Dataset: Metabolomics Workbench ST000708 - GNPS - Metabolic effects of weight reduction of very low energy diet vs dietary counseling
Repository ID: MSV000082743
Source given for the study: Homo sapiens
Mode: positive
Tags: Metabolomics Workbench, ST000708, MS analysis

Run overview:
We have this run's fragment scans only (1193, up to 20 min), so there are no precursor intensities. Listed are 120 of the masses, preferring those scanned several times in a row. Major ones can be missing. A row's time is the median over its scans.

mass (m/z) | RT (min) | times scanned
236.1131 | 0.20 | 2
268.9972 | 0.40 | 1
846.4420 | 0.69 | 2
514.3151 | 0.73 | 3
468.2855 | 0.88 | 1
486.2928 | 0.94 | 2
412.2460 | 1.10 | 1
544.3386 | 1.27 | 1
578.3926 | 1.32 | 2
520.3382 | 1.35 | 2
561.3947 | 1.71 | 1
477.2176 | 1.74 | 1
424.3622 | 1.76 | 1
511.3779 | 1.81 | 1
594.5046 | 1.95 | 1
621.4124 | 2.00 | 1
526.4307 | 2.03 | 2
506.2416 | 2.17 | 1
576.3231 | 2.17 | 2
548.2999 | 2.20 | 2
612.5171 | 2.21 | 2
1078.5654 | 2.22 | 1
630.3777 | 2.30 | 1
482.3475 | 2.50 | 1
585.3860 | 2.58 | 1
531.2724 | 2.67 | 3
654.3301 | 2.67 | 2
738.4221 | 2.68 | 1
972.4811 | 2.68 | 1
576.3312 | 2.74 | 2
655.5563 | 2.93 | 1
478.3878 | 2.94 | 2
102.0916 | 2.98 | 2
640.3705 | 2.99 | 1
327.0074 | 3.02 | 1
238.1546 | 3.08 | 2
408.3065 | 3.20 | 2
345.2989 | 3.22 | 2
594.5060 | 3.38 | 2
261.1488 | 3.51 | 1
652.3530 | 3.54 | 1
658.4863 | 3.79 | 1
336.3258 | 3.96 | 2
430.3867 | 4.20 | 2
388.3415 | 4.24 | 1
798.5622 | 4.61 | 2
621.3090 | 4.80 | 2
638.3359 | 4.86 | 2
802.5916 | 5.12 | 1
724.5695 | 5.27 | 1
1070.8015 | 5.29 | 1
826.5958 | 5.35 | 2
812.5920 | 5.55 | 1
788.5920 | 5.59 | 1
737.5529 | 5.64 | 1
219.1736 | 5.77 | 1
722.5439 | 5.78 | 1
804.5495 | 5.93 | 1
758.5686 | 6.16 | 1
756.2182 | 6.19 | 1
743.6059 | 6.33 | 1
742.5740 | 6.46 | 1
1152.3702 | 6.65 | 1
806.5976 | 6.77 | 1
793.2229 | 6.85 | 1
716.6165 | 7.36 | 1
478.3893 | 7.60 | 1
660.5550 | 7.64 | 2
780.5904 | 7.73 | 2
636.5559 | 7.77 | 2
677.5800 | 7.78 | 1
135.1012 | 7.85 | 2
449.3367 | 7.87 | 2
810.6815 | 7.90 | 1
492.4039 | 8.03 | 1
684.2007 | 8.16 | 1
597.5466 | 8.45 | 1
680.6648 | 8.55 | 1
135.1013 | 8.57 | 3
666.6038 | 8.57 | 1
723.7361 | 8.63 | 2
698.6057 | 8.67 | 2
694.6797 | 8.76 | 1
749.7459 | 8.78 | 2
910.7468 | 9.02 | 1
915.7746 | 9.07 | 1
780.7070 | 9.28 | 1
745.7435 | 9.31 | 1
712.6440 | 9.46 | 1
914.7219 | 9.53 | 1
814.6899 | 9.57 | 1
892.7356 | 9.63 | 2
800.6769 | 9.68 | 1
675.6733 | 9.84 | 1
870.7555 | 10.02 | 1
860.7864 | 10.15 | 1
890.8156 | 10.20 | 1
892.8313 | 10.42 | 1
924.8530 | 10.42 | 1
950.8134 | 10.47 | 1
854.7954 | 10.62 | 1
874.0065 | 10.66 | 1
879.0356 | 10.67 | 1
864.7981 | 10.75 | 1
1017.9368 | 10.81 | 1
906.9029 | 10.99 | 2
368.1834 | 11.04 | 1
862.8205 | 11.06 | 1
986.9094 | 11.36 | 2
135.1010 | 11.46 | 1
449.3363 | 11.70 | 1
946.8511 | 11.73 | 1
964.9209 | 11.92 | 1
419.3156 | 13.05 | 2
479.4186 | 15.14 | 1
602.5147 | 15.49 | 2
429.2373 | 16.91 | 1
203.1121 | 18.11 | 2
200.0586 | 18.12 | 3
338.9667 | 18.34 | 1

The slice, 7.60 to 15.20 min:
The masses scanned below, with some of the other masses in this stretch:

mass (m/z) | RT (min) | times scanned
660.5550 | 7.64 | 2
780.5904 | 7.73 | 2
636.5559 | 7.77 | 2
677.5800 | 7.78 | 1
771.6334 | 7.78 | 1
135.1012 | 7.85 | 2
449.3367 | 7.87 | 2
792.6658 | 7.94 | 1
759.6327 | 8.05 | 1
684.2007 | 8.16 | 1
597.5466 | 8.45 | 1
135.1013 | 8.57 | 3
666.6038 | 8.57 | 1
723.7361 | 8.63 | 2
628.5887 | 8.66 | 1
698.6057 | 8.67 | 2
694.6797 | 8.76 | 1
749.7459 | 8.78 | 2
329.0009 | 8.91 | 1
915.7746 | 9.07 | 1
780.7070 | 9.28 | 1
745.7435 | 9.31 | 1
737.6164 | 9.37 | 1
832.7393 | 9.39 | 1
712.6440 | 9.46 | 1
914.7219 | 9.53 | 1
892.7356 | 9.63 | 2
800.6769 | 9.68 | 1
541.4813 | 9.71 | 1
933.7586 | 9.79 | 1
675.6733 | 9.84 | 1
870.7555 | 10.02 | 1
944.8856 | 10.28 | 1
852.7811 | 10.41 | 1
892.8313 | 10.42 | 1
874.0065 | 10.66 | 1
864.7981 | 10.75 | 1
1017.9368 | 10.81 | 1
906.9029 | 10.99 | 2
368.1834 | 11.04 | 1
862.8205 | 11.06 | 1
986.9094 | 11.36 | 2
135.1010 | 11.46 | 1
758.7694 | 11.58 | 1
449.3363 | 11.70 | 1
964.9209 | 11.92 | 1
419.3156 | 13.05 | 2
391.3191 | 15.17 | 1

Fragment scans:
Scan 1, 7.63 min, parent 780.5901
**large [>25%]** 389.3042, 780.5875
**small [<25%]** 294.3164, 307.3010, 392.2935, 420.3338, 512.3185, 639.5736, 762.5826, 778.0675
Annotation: A weak lead: PE O-40:5, C45H82NO7P, [M+H]+.
Annotated peaks: 780.5875: C45H83NO7P+ (precursor); 639.5736: C43H75O3+; 389.3042: C25H41O3+; 307.3010: C21H39O+

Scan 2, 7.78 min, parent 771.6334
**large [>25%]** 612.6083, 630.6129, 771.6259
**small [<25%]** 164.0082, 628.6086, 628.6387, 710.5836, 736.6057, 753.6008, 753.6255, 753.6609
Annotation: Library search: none. No formula scored well. Neutral losses: H2O to 753.6255, C2H8NO4P to 630.6129.

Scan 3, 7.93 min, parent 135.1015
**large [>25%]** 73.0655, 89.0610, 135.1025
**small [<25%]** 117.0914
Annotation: Tentatively 2-(2-Ethoxyethoxy)ethanol, CCOCCOCCO or a related isomer (C6H14O3, [M+H]+).
Candidates for C6H14O3 [M+H]+, with the chance of each: 2-(2-Ethoxyethoxy)ethanol, CCOCCOCCO (0.48); something else (0.52)
Annotated peaks: 135.1025: C6H15O3+ (precursor); 117.0914: C6H13O2+ (loss of H2O); 73.0655: C4H9O+ (loss of C2H6O2)

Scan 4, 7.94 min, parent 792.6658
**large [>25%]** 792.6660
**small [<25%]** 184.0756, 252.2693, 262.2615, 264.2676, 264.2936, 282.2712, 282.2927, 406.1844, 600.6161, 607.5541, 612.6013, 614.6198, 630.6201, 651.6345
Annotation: A weak lead: HexCer 42:2;O2, C48H91NO8, [M+H-H2O]+.
Annotated peaks: 792.6660: C48H90NO7+ (precursor); 651.6345: C45H81NO+•; 630.6201: C42H80NO2+; 264.2676: C18H34N+; 252.2693: C17H34N+; 184.0756: C12H10NO+

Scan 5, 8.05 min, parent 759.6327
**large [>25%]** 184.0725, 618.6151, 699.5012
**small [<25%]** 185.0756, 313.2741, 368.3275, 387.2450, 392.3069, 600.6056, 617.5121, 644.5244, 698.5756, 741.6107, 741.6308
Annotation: Tentative composition C43H88N2O6P+.
Annotated peaks: 618.6151: C41H80NO2+; 600.6056: C41H78NO+; 313.2741: C19H37O3+; 184.0725: C5H15NO4P+

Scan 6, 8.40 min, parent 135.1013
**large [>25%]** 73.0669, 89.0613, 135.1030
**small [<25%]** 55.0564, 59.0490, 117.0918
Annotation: Tentative composition C6H15O3+. This spectrum alone may not be enough to confirm it. Some main peaks are unassigned, so the spectrum may be mixed.

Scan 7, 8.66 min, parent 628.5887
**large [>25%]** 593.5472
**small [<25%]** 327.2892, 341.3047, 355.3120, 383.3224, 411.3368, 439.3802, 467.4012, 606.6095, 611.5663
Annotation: Tentative composition C38H78NO5+.
Annotated peaks: 593.5472: C38H73O4+ (loss of H2O + NH3); 341.3047: C21H41O3+; 327.2892: C20H39O3+

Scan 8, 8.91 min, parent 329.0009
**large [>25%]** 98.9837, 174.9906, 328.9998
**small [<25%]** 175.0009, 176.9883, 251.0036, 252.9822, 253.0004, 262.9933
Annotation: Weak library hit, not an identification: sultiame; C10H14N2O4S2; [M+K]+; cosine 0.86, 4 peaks. No formula scored well.

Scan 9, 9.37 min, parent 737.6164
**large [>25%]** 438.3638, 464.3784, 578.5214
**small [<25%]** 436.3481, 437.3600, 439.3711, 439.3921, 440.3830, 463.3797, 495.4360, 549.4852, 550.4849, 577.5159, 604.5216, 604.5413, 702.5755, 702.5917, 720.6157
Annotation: Tentative composition C47H81N2O4+. Another ion of the same compound would help confirm this.

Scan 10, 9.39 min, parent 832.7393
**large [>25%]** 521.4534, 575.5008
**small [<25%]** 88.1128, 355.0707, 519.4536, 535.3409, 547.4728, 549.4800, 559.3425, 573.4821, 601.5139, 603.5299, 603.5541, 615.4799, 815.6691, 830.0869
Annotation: Ion formula C52H98NO6+; adduct and structure open. A better scan would help confirm this.

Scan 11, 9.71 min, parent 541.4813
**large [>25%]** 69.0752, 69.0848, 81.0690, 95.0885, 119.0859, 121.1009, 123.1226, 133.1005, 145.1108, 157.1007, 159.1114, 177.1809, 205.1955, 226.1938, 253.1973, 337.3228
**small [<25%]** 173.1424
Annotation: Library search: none. No formula scored well. Fragments with one fitting formula: 157.1007 C12H13+, 133.1005 C10H13+, 121.1009 C9H13+, 119.0859 C9H11+.

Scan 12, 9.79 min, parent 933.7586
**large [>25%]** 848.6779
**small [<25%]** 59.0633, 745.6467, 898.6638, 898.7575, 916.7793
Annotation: Tentative composition C59H101N2O6+. Another ion of the same compound would help confirm this.
Annotated peaks: 848.6779: C54H90NO6+ (loss of C5H11N)

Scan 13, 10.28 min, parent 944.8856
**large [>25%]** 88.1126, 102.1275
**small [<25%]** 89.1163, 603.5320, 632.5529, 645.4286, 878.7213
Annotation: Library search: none. No formula scored well. Fragments with one fitting formula: 102.1275 C6H16N+, 88.1126 C5H14N+.

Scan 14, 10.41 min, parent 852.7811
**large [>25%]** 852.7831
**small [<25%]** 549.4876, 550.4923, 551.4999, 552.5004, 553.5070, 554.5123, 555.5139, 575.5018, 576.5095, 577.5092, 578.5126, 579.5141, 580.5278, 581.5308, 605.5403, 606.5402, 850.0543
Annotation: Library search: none. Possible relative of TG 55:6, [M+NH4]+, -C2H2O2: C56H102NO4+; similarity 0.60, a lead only. No formula scored well.

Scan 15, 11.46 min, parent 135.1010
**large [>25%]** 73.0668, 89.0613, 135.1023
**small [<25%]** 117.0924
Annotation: Tentative composition C6H15O3+. This spectrum alone may not be enough to confirm it. Some main peaks are unassigned, so the spectrum may be mixed.

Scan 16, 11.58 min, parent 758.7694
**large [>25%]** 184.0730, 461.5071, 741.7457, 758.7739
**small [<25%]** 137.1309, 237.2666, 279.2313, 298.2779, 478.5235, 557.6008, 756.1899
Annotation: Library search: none. Ranked ion formulas (unconfirmed): C49H101NNaO2+ 0.11. Neutral losses: NH3 to 741.7457.

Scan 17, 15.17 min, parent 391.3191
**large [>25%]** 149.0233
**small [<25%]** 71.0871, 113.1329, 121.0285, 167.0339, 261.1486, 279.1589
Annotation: Tentative composition C25H43O3+. A better scan would help confirm this.

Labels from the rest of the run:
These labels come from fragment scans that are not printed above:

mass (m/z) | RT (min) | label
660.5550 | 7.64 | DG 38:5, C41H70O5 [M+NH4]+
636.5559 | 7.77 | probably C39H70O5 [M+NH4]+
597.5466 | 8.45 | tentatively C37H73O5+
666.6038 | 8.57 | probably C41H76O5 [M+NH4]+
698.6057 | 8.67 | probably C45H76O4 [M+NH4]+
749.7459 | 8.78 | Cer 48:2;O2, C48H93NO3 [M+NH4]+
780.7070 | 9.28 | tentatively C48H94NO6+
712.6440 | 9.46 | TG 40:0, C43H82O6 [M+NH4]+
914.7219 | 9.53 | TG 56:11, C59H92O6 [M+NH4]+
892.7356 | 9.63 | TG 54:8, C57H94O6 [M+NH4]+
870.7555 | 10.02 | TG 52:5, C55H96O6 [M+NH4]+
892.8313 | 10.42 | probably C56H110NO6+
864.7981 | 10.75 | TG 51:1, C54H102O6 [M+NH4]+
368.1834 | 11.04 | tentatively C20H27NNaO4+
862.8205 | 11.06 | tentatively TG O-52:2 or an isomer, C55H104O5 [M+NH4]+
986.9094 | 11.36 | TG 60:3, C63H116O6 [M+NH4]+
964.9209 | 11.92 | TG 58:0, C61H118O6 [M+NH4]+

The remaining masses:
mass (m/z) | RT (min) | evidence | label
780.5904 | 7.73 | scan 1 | tentatively PE O-40:5, C45H82NO7P [M+H]+
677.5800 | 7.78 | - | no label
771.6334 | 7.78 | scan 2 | no label
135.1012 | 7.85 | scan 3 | tentatively 2-(2-Ethoxyethoxy)ethanol or an isomer, C6H14O3 [M+H]+, usually a lab contaminant
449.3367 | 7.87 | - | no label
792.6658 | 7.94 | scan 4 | tentatively HexCer 42:2;O2, C48H91NO8 [M+H-H2O]+
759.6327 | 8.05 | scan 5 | tentatively C43H88N2O6P+
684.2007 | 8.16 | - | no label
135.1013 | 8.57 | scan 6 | tentatively C6H15O3+ (the spectrum may be mixed)
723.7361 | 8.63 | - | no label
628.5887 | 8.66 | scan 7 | tentatively C38H78NO5+
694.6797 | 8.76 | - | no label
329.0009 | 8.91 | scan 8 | no label
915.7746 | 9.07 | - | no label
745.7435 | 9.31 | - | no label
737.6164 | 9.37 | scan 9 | tentatively C47H81N2O4+
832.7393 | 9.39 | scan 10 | probably C52H98NO6+
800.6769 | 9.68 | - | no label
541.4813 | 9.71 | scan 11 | no label
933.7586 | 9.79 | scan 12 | tentatively C59H101N2O6+
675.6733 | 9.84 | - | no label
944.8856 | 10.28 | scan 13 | no label
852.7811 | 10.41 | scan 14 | no label
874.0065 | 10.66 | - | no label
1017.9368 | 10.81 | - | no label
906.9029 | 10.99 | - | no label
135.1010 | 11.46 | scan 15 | tentatively C6H15O3+ (the spectrum may be mixed)
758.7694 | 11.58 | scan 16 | no label
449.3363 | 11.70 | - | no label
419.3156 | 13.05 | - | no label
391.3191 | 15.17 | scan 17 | tentatively C25H43O3+